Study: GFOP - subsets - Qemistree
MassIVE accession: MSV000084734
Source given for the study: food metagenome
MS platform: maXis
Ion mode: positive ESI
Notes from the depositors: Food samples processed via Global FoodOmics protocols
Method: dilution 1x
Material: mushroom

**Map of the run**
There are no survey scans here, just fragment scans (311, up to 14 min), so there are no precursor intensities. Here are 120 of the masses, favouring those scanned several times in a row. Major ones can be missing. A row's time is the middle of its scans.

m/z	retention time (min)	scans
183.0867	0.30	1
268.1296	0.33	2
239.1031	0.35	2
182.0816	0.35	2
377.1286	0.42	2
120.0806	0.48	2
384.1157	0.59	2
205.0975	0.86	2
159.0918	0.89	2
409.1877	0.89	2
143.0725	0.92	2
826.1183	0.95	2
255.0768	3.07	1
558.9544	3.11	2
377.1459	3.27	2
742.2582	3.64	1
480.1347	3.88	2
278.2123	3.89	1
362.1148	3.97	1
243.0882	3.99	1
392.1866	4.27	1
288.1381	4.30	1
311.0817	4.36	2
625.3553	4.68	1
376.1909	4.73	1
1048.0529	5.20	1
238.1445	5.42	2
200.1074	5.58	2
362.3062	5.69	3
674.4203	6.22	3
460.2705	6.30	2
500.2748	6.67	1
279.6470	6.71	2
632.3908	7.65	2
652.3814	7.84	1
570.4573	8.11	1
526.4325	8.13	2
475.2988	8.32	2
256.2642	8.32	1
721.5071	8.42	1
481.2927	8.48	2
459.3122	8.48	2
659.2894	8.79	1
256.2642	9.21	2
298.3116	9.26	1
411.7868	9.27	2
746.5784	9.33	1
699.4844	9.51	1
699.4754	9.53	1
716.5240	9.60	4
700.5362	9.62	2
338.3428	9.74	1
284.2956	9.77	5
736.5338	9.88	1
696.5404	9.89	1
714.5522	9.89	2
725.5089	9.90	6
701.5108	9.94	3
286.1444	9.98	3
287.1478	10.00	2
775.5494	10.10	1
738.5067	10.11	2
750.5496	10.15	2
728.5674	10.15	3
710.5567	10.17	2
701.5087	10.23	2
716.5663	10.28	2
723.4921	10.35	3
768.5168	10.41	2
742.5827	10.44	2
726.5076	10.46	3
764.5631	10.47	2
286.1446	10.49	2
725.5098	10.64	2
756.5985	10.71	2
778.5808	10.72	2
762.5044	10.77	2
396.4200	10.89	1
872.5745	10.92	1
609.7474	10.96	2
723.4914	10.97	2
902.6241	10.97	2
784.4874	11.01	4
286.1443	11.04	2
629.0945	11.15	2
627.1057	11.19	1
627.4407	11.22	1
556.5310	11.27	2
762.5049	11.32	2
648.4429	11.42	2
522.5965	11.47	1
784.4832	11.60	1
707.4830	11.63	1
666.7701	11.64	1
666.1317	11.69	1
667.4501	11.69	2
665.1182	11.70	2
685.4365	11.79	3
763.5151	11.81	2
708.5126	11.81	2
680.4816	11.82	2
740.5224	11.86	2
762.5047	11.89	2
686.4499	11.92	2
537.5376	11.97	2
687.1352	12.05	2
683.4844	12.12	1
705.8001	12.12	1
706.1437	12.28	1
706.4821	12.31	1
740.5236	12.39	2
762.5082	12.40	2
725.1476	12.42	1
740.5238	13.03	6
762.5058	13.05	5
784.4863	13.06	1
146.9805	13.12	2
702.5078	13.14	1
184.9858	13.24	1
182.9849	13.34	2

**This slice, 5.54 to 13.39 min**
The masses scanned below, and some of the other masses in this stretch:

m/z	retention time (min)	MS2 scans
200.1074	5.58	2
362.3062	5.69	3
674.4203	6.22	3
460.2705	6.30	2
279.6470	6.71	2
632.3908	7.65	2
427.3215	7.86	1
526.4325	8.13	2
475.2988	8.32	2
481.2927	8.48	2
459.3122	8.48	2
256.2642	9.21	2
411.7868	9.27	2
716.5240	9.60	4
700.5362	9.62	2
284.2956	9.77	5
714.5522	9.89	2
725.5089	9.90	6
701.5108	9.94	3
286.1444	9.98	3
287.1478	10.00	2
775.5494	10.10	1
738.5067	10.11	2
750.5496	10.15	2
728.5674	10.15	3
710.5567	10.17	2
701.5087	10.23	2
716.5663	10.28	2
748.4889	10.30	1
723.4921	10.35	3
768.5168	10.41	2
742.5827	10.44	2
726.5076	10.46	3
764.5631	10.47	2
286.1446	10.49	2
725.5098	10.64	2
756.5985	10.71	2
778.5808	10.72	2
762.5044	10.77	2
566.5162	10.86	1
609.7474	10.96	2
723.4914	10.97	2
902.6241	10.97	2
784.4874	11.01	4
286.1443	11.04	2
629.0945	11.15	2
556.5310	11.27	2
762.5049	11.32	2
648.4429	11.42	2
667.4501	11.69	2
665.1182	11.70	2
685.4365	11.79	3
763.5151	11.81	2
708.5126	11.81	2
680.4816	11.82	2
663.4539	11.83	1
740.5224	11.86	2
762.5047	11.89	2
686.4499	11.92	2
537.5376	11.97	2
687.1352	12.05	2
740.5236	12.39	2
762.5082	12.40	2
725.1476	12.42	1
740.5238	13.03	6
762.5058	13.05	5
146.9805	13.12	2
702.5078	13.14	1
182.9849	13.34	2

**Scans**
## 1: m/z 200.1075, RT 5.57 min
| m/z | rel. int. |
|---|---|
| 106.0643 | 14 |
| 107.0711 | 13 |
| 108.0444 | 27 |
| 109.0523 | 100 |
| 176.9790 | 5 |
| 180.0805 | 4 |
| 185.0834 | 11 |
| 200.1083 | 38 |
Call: C13H14NO+; most likely C13H13NO as [M+H]+. No structure assigned. (p = 1.00).
Fragment ions:
- 106.0643: C7H8N+ (loss of C6H6O)
- 108.0444: C6H6NO+ (loss of C7H8)
- 109.0523: C6H7NO+•
- 185.0834: C12H11NO+•
- 200.1083: precursor

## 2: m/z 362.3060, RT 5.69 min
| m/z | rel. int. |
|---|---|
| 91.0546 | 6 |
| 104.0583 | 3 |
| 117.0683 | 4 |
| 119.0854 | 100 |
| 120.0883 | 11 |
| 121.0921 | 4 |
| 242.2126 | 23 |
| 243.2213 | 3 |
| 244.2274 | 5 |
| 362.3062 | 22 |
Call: C23H40NO2+; most likely C23H40NO2 as [M]+. No structure assigned. (p = 0.74).
Fragment ions:
- 91.0546: C7H7+
- 119.0854: C9H11+
- 242.2126: C14H28NO2+ (loss of C9H12)
- 244.2274: C14H30NO2+ (loss of C9H10)
- 362.3062: precursor

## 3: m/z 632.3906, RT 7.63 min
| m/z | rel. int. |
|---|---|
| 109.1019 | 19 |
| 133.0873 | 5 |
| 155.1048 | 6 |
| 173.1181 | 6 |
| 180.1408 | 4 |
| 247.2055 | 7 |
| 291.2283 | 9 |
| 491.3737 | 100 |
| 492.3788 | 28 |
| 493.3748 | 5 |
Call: Ion formula C32H59NO9P+; adduct and structure open. (p = 0.97). Likely class: Glycerophospholipids.
Fragment ions:
- 109.1019: C8H13+
- 173.1181: C9H17O3+
- 247.2055: C17H27O+
- 491.3737: C30H51O5+ (loss of C2H8NO4P)

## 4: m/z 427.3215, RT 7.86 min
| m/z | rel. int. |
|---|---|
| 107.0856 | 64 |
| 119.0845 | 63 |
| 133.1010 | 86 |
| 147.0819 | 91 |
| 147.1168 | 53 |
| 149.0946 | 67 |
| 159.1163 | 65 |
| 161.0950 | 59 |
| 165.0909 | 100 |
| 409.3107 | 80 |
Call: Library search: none. No confident formula. Mass differences fit H2O to 409.3107. Small ions: 159.1163 C12H15+, 147.1168 C11H15+, 133.1010 C10H13+, 107.0856 C8H11+.

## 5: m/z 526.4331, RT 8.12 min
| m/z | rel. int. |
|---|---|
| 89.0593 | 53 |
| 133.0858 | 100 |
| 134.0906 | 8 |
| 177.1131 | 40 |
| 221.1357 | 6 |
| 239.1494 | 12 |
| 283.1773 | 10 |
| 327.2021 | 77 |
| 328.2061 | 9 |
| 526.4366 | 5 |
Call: C27H60NO8+; most likely C27H56O8 as [M+NH4]+. No structure assigned. (p = 0.98).
Ranked candidates for C27H56O8 [M+NH4]+:
- CCCCCCCCCCCCCOCCOCCOCCOCCOCCOCCOCCO 0.19
- CCCCCCCCCCCC(C)OCCOCCOCCOCCOCCOCCOCCO (in silico) 0.10
- not listed 0.71
Fragment ions:
- 239.1494: C10H23O6+
- 327.2021: C14H31O8+ (loss of C13H29N)
- 526.4366: precursor

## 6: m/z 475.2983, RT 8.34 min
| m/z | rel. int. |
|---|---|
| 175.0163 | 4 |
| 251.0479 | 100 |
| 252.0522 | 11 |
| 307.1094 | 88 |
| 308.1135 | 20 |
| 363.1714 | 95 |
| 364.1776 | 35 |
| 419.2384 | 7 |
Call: C28H44O4P+; most likely C28H43O4P as [M+H]+. No structure assigned. (p = 0.90).
Fragment ions:
- 175.0163: C6H8O4P+
- 251.0479: C12H12O4P+
- 307.1094: C16H20O4P+ (loss of C12H24)
- 363.1714: C20H28O4P+ (loss of C8H16)

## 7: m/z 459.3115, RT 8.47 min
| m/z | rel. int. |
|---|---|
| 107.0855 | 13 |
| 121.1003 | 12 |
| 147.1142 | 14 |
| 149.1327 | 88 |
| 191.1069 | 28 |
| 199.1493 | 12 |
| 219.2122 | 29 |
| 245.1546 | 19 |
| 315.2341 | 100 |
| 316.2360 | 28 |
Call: C28H43O5+; most likely C28H42O5 as [M+H]+. No structure assigned. (p = 0.84).
Ranked candidates for C28H42O5 [M+H]+:
- Chaxine B, CC(C)C(C)C=CC(C)C1CCC2C(=CC(=O)OC3(C)CCC(O)CC3=O)C(=O)CCC21C 0.19
- not listed 0.81
Fragment ions:
- 107.0855: C8H11+
- 121.1003: C9H13+
- 149.1327: C11H17+
- 191.1069: C12H15O2+
- 199.1493: C15H19+
- 245.1546: C16H21O2+

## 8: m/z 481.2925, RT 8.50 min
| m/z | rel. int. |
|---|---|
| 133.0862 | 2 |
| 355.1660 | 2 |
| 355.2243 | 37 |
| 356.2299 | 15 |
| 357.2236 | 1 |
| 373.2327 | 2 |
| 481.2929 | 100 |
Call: Appears at about the same time as scan 7, and together they fit one molecule, C28H42O5, as [M+H]+ there and [M+Na]+ here. The ion is then C28H42NaO5+.
Fragment ions:
- 355.2243: C21H32NaO3+ (loss of C7H10O2)
- 481.2929: precursor

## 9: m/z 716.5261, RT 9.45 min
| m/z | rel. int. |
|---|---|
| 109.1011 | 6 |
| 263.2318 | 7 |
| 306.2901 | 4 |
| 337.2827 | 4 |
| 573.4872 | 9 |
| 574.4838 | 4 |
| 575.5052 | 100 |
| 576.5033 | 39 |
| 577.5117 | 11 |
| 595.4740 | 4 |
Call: Lipid: PE 34:2 (C39H74NO8P, [M+H]+). Sum composition; the individual chains are not resolved.
Fragment ions:
- 109.1011: C8H13+
- 573.4872: C37H65O4+
- 574.4838: C36H64NO4+
- 575.5052: C37H67O4+ (loss of C2H8NO4P)

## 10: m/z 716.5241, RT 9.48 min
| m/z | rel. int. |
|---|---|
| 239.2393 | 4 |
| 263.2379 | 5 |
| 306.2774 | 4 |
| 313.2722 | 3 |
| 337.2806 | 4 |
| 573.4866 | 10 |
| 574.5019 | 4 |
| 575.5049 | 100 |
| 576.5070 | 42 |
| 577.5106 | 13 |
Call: phosphatidylethanolamine; PE 34:2; C39H74NO8P; [M+H]+.
Fragment ions:
- 263.2379: C18H31O+
- 573.4866: C37H65O4+
- 575.5049: C37H67O4+ (loss of C2H8NO4P)

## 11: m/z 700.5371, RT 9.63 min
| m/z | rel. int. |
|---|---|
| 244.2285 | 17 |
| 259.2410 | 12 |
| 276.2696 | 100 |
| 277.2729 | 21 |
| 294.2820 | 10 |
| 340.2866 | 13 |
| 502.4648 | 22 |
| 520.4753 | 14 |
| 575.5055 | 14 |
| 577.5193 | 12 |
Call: Lipid HexCer 33:2;O3 (C39H73NO9, [M+H]+); chains and positions are not fixed. (p = 0.93).
Fragment ions:
- 276.2696: C19H34N+
- 520.4753: C33H62NO3+ (loss of C6H12O6)
- 575.5055: C37H67O4+ (loss of C2H7NO5)
- 577.5193: C37H69O4+ (loss of C2H5NO5)

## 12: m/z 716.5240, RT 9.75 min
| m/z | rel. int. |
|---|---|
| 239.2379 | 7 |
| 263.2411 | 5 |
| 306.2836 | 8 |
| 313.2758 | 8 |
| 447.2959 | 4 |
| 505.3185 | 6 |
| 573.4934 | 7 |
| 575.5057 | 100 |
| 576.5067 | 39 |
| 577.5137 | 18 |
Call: Lipid: PE 34:2 (C39H74NO8P, [M+H]+).
Fragment ions:
- 239.2379: C16H31O+
- 575.5057: C37H67O4+ (loss of C2H8NO4P)

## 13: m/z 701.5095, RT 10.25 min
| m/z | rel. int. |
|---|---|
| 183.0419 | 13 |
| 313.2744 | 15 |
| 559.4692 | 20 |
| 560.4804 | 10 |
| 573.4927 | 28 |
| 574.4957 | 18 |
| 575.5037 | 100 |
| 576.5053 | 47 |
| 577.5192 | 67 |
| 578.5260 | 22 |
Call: [M+H]+ of C39H73O8P; a weak lead is 1-palmitoyl-2-linoleoyl-glycero-3-phosphoethanol, CCCCCC=CCC=CCCCCCCCC(=O)OC(COC(=O)CCCCCCCCCCCCCCC)COP(=O)(O)OCC or something close to it. (p = 0.54).
Fragment ions:
- 183.0419: C5H12O5P+
- 313.2744: C19H37O3+
- 560.4804: C36H64O4+•
- 574.4957: C37H66O4+•
- 575.5037: C37H67O4+ (loss of C2H7O4P)
- 577.5192: C37H69O4+ (loss of C2H5O4P)

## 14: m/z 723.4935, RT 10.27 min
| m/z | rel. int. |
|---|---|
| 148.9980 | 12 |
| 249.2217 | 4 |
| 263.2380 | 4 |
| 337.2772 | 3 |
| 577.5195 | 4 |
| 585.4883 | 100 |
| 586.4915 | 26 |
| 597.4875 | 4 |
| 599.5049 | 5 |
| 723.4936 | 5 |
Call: Ion formula probably C41H72O8P+. A better scan would help confirm this. (p = 0.51).
Ranked candidates for C41H71O8P [M+H]+:
- CCC=CCC=CCC=CCCCCCCCC(=O)OC(COC(=O)CCCCCCCC=CCC=CCCCCC)COP(=O)(O)OCC 0.21
- not listed 0.79
Fragment ions:
- 263.2380: C18H31O+
- 585.4883: C38H65O4+ (loss of C3H7O4P)
- 599.5049: C39H67O4+ (loss of C2H5O4P)
- 723.4936: precursor

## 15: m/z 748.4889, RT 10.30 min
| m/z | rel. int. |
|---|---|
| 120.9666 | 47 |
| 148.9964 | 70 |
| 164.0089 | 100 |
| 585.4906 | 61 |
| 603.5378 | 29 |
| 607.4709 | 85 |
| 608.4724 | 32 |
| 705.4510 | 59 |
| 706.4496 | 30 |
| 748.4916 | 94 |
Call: Ion formula C40H72NNaO8P+; adduct and structure open. (p = 0.91).
Fragment ions:
- 164.0089: C2H8NNaO4P+
- 585.4906: C38H65O4+ (loss of C2H7NNaO4P)
- 603.5378: C39H71O4+ (loss of CHNNaO4P)
- 748.4916: precursor

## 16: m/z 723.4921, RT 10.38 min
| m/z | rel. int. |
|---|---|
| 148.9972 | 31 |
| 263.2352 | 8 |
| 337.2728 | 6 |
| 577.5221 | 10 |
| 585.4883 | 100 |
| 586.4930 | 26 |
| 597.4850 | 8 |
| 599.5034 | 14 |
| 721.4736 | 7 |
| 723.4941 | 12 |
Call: C39H73NaO8P+; most likely C39H73O8P as [M+Na]+. No structure assigned. This ion alone may not settle the call. (p = 0.73).
Fragment ions:
- 148.9972: C2H7NaO4P+
- 263.2352: C16H32NaO+
- 577.5221: C37H69O4+ (loss of C2H4NaO4P)
- 599.5034: C37H68NaO4+ (loss of C2H5O4P)
- 723.4941: precursor

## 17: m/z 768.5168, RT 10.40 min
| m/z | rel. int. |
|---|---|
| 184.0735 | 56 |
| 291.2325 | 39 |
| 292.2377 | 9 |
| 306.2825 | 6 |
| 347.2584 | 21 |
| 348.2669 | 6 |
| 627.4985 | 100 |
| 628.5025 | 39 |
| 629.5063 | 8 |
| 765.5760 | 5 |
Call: Ion formula probably C42H75NO9P+. (p = 0.89).
Fragment ions:
- 184.0735: C5H15NO4P+
- 291.2325: C19H31O2+
- 347.2584: C22H35O3+
- 348.2669: C18H39NO3P+
- 627.4985: C40H67O5+ (loss of C2H8NO4P)

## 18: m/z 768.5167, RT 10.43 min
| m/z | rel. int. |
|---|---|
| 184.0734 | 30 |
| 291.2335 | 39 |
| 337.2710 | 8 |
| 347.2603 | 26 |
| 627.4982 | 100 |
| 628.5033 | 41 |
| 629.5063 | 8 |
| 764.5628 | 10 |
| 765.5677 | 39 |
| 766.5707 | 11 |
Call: Ion formula probably C42H75NO9P+. (p = 0.89). Likely class: Glycerophospholipids.
Fragment ions:
- 184.0734: C5H15NO4P+
- 291.2335: C19H31O2+
- 627.4982: C40H67O5+ (loss of C2H8NO4P)

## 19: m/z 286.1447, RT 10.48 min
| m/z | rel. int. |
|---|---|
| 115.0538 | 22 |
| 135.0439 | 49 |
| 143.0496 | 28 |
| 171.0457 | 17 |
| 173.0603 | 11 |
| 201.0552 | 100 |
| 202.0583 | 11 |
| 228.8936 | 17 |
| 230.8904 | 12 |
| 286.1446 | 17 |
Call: Ion formula C17H20NO3+; adduct and structure open. A better scan would help confirm this. (p = 0.98).
Fragment ions:
- 115.0538: C9H7+ (loss of C8H13NO3)
- 135.0439: C8H7O2+ (loss of C9H13NO)
- 143.0496: C10H7O+ (loss of C7H13NO2)
- 173.0603: C11H9O2+ (loss of C6H11NO)
- 201.0552: C12H9O3+ (loss of C5H11N)
- 286.1446: precursor

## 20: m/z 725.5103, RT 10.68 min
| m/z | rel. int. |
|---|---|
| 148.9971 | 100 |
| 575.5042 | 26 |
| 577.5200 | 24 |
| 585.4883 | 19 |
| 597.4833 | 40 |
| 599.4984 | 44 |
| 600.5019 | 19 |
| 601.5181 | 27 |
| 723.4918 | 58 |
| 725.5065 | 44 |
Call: C39H75NaO8P+; most likely C39H75O8P as [M+Na]+. No structure assigned. (p = 0.95). Likely class: Glycerophospholipids.
Fragment ions:
- 148.9971: C2H7NaO4P+
- 577.5200: C37H69O4+ (loss of C2H6NaO4P)
- 601.5181: C37H70NaO4+ (loss of C2H5O4P)
- 725.5065: precursor

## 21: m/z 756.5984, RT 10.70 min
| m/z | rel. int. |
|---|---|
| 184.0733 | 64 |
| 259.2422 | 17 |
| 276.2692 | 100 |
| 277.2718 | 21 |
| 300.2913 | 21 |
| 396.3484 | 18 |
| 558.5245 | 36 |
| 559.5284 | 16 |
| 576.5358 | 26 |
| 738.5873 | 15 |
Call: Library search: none. No confident formula. Mass differences fit H2O to 738.5873, C6H12O6 to 576.5358.

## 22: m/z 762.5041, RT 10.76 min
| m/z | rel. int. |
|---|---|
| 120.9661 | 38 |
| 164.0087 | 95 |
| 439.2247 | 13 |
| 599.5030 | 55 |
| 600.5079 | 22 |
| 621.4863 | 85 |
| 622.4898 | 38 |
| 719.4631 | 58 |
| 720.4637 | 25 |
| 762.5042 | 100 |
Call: C41H74NNaO8P+; most likely C41H74NO8P as [M+Na]+. No structure assigned. (p = 0.95).
Fragment ions:
- 164.0087: C2H8NNaO4P+
- 439.2247: C23H36O6P+
- 719.4631: C39H69NaO8P+ (loss of C2H5N)
- 762.5042: precursor

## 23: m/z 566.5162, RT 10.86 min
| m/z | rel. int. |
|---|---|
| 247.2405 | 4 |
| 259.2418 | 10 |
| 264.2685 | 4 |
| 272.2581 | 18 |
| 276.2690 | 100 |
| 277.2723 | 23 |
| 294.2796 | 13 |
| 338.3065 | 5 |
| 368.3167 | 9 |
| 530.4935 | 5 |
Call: Probably Cer 35:2;O3, C35H67NO4, as [M+H]+. (p = 0.81).
Fragment ions:
- 259.2418: C19H31+
- 264.2685: C18H34N+
- 272.2581: C16H34NO2+
- 276.2690: C19H34N+
- 294.2796: C19H36NO+
- 338.3065: C21H40NO2+
- 368.3167: C22H42NO3+ (loss of C13H26O)
- 530.4935: C35H64NO2+ (loss of 2 H2O)

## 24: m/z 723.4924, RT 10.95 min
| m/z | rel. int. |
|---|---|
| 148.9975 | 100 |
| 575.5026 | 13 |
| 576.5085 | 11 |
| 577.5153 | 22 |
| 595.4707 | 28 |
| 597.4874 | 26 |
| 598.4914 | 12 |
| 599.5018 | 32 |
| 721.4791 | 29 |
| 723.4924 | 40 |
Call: [M+Na]+ of C39H73O8P; a weak lead is CCCCCC=CCC=CCCCCCCCC(=O)OCC(COP(=O)(O)OCC)OC(=O)CCCCCCCCCCCCCCC or something close to it. (p = 0.52).
Fragment ions:
- 148.9975: C2H7NaO4P+
- 577.5153: C35H70NaO4+ (loss of C4H3O4P)
- 599.5018: C37H68NaO4+ (loss of C2H5O4P)
- 723.4924: precursor

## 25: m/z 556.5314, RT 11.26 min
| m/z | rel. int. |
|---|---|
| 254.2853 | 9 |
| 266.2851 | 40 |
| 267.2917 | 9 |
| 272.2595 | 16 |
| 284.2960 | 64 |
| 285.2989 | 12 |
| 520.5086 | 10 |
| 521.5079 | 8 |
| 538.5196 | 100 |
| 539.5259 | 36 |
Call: Probably Cer 34:0;O3, C34H69NO4, as [M+H]+. (p = 0.87).
Fragment ions:
- 254.2853: C17H36N+
- 266.2851: C18H36N+
- 272.2595: C16H34NO2+
- 284.2960: C18H38NO+
- 520.5086: C34H66NO2+ (loss of 2 H2O)
- 538.5196: C34H68NO3+ (loss of H2O)

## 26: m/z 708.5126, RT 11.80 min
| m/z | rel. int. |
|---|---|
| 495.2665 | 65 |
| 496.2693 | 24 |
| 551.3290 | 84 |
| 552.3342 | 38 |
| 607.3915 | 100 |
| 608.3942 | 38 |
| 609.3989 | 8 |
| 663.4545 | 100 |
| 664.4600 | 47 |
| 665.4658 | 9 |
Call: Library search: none. Tentative formulas, best first: C44H71NO4P+ 0.15. Mass differences fit C2H7N to 663.4545.

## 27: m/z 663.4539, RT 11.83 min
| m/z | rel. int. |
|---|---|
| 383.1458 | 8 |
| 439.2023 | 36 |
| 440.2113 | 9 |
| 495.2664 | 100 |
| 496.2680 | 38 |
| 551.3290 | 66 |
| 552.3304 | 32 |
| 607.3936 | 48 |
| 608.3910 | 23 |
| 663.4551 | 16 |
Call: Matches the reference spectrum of Tris(2,4-di-tert-butylphenyl)phosphate. Formula C42H63O4P, ion [M+H]+, structure CC(C)(C)c1ccc(OP(=O)(Oc2ccc(C(C)(C)C)cc2C(C)(C)C)Oc2ccc(C(C)(C)C)cc2C(C)(C)C)c(C(C)(C)C)c1.
Fragment ions:
- 439.2023: C26H32O4P+
- 495.2664: C30H40O4P+ (loss of C12H24)
- 551.3290: C34H48O4P+ (loss of C8H16)
- 607.3936: C38H56O4P+ (loss of C4H8)
- 663.4551: precursor

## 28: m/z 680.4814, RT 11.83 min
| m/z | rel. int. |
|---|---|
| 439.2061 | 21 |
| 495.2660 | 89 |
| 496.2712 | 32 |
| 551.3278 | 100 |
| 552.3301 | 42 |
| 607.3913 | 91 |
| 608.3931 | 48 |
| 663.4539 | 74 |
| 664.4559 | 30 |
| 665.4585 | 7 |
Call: Elutes with scan 27, and the two masses fit one molecule, C42H63O4P, as [M+H]+ there and [M+NH4]+ here. [M+NH4]+ of C42H63O4P, probably Tris(2,4-di-tert-butylphenyl)phosphate, CC(C)(C)c1ccc(OP(=O)(Oc2ccc(C(C)(C)C)cc2C(C)(C)C)Oc2ccc(C(C)(C)C)cc2C(C)(C)C)c(C(C)(C)C)c1. (p = 0.80). Likely class: Organic phosphoric acids and derivatives.
Ranked candidates for C42H63O4P [M+NH4]+:
- Tris(2,4-di-tert-butylphenyl)phosphate, CC(C)(C)c1ccc(OP(=O)(Oc2ccc(C(C)(C)C)cc2C(C)(C)C)Oc2ccc(C(C)(C)C)cc2C(C)(C)C)c(C(C)(C)C)c1 0.80
- not listed 0.20
Fragment ions:
- 495.2660: C30H40O4P+ (loss of C12H27N)
- 551.3278: C34H48O4P+ (loss of C8H19N)
- 607.3913: C38H56O4P+ (loss of C4H11N)
- 663.4539: C42H64O4P+ (loss of NH3)

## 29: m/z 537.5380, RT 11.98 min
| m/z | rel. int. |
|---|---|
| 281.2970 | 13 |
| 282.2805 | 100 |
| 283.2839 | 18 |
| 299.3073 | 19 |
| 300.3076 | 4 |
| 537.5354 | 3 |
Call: [M+H]+ of C34H68N2O2; a weak lead is N-[2-(hexadecanoylamino)ethyl]hexadecanamide, CCCCCCCCCCCCCCCC(=O)NCCNC(=O)CCCCCCCCCCCCCCC or something close to it. (p = 0.68).
Fragment ions:
- 282.2805: C18H36NO+
- 299.3073: C18H39N2O+
- 537.5354: precursor

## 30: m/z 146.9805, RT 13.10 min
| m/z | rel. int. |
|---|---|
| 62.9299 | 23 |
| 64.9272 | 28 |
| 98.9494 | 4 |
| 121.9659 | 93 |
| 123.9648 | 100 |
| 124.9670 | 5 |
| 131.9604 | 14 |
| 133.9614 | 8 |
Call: Likely inorganic or metal-containing ion. (p = 0.80)

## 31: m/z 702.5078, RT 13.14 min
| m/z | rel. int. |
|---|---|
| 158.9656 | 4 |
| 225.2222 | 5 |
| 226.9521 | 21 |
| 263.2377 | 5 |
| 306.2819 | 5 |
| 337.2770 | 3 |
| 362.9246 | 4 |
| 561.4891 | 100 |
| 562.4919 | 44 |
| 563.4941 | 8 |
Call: Lipid: PE 33:2 (C38H72NO8P, [M+H]+). Only the total of carbons and double bonds is known.
Fragment ions:
- 225.2222: C15H29O+
- 263.2377: C18H31O+
- 561.4891: C36H65O4+ (loss of C2H8NO4P)

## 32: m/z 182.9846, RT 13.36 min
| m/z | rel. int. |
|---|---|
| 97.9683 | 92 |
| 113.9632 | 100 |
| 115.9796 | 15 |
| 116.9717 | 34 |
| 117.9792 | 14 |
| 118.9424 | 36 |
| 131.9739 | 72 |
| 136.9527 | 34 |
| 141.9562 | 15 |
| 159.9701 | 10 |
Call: Likely inorganic or metal-containing ion. (p = 0.80)

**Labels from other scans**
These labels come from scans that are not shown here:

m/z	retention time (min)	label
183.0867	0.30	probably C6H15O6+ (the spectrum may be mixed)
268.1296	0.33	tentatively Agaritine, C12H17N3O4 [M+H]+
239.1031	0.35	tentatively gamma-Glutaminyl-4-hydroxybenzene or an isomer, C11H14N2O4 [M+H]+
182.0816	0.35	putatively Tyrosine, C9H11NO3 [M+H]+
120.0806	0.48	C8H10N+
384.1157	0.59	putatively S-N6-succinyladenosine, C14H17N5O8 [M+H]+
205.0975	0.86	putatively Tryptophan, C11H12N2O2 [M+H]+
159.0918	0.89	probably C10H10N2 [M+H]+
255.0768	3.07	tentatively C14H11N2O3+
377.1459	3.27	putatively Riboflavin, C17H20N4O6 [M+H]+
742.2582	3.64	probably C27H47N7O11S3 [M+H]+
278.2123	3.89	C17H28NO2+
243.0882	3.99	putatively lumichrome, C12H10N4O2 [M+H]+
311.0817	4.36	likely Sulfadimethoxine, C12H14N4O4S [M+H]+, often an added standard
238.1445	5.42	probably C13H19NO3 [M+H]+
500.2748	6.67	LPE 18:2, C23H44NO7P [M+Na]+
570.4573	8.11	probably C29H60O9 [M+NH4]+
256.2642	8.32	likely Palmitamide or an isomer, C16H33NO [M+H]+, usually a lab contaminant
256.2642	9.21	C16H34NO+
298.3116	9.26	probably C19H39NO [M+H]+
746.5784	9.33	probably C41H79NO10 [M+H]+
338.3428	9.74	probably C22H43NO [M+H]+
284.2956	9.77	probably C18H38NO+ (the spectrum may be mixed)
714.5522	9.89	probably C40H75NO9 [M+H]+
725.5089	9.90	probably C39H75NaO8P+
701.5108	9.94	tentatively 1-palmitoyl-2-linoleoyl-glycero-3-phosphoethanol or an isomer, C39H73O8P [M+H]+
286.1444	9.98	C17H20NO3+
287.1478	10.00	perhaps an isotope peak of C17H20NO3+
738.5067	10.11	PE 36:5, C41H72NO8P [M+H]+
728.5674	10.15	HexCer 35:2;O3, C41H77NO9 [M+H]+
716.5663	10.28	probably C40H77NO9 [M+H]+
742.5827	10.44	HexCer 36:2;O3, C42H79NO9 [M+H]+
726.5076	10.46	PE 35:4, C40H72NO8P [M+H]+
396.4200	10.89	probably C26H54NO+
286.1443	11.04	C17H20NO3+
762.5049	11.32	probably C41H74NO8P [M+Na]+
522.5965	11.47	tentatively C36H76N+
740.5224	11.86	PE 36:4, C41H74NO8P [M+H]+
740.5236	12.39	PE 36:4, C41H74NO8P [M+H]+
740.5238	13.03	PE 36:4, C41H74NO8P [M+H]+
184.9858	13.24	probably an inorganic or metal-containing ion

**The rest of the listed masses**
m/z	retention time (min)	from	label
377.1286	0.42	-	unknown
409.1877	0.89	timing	probably [2M+H]+ of the molecule that gives 205.0975 (putatively Tryptophan)
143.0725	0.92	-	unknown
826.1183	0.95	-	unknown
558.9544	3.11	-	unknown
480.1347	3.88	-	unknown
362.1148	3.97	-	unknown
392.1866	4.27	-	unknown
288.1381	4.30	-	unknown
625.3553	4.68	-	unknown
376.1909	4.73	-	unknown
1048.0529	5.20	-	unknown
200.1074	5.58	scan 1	probably C13H13NO [M+H]+
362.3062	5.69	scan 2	probably C23H40NO2 [M]+
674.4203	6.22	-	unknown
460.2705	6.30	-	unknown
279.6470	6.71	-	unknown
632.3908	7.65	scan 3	C32H59NO9P+
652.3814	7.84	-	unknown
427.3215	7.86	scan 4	unknown
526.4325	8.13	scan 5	probably C27H56O8 [M+NH4]+
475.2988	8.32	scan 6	probably C28H43O4P [M+H]+
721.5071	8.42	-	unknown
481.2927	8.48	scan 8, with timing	probably [M+Na]+ of the molecule that gives 459.3122 (C28H42O5)
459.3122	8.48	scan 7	probably C28H42O5 [M+H]+
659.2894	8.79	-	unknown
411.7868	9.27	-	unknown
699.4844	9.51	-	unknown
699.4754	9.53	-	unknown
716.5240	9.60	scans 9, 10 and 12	PE 34:2, C39H74NO8P [M+H]+
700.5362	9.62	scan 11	HexCer 33:2;O3, C39H73NO9 [M+H]+
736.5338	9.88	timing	probably [M+Na]+ of the molecule that gives 714.5522 (C40H75NO9)
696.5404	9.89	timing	probably [M+H-H2O]+ of the molecule that gives 714.5522 (C40H75NO9)
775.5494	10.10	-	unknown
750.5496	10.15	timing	probably [M+Na]+ of the molecule that gives 728.5674 (HexCer 35:2;O3)
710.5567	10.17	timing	probably [M+H-H2O]+ of the molecule that gives 728.5674 (HexCer 35:2;O3)
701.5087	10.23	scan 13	tentatively 1-palmitoyl-2-linoleoyl-glycero-3-phosphoethanol or an isomer, C39H73O8P [M+H]+
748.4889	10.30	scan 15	C40H72NNaO8P+
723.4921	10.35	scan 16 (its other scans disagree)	probably C39H73O8P [M+Na]+
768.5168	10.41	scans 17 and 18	tentatively C42H75NO9P+
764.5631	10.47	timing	probably [M+Na]+ of the molecule that gives 742.5827 (HexCer 36:2;O3)
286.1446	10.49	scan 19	probably C17H20NO3+
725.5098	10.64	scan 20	probably C39H75O8P [M+Na]+
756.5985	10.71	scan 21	unknown
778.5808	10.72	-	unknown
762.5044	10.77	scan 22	probably C41H74NO8P [M+Na]+
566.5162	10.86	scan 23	likely Cer 35:2;O3, C35H67NO4 [M+H]+
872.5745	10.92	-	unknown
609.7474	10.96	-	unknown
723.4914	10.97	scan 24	tentatively CCCCCC=CCC=CCCCCCCCC(=O)OCC(COP(=O)(O)OCC)OC(=O)CCCCCCCCCCCCCCC or an isomer, C39H73O8P [M+Na]+
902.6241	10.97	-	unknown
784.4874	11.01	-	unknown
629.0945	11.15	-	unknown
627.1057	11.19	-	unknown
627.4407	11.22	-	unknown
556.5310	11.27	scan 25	likely Cer 34:0;O3, C34H69NO4 [M+H]+
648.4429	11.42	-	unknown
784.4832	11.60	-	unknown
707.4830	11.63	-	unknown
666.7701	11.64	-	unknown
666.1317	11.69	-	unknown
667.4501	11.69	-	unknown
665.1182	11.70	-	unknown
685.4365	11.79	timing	probably [M+Na]+ of the molecule that gives 663.4539 (putatively Tris(2,4-di-tert-butylphenyl)phosphate), usually a lab contaminant
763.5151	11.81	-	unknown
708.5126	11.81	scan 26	unknown
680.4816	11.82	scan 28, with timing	probably [M+NH4]+ of the molecule that gives 663.4539 (putatively Tris(2,4-di-tert-butylphenyl)phosphate), usually a lab contaminant
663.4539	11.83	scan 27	putatively Tris(2,4-di-tert-butylphenyl)phosphate, C42H63O4P [M+H]+, usually a lab contaminant
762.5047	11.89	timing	probably [M+Na]+ of the molecule that gives 740.5224 (PE 36:4)
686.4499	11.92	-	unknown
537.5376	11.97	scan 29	tentatively N-[2-(hexadecanoylamino)ethyl]hexadecanamide or an isomer, C34H68N2O2 [M+H]+, usually a lab contaminant
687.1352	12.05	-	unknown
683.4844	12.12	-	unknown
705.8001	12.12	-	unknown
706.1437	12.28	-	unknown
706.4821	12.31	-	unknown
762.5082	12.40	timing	probably [M+Na]+ of the molecule that gives 740.5236 (PE 36:4)
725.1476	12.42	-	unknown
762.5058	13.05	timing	probably [M+Na]+ of the molecule that gives 740.5238 (PE 36:4)
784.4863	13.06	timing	probably [M+2Na-H]+ of the molecule that gives 740.5238 (PE 36:4)
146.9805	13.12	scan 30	probably an inorganic or metal-containing ion
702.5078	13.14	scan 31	PE 33:2, C38H72NO8P [M+H]+
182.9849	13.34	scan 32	probably an inorganic or metal-containing ion

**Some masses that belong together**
- At 0.86 min, 2 masses probably come from one molecule, putatively Tryptophan (C11H12N2O2): 205.0975 [M+H]+ and 409.1877 [2M+H]+.
- At 8.48 min, 2 masses probably come from one molecule, C28H42O5: 459.3122 [M+H]+ and 481.2927 [M+Na]+.
- At 9.89 min, 3 masses probably come from one molecule, C40H75NO9: 714.5522 [M+H]+, 736.5338 [M+Na]+ and 696.5404 [M+H-H2O]+.
- At 10.15 min, 3 masses probably come from one molecule, HexCer 35:2;O3 (C41H77NO9): 728.5674 [M+H]+, 750.5496 [M+Na]+ and 710.5567 [M+H-H2O]+.
- At 10.44 min, 2 masses probably come from one molecule, HexCer 36:2;O3 (C42H79NO9): 742.5827 [M+H]+ and 764.5631 [M+Na]+.
- At 11.83 min, 3 masses probably come from one molecule, putatively Tris(2,4-di-tert-butylphenyl)phosphate (C42H63O4P), usually a lab contaminant: 663.4539 [M+H]+, 685.4365 [M+Na]+ and 680.4816 [M+NH4]+.
- At 11.86 min, 2 masses probably come from one molecule, PE 36:4 (C41H74NO8P): 740.5224 [M+H]+ and 762.5047 [M+Na]+.
- At 12.39 min, 2 masses probably come from one molecule, PE 36:4 (C41H74NO8P): 740.5236 [M+H]+ and 762.5082 [M+Na]+.
- At 13.03 min, 3 masses probably come from one molecule, PE 36:4 (C41H74NO8P): 740.5238 [M+H]+, 762.5058 [M+Na]+ and 784.4863 [M+2Na-H]+.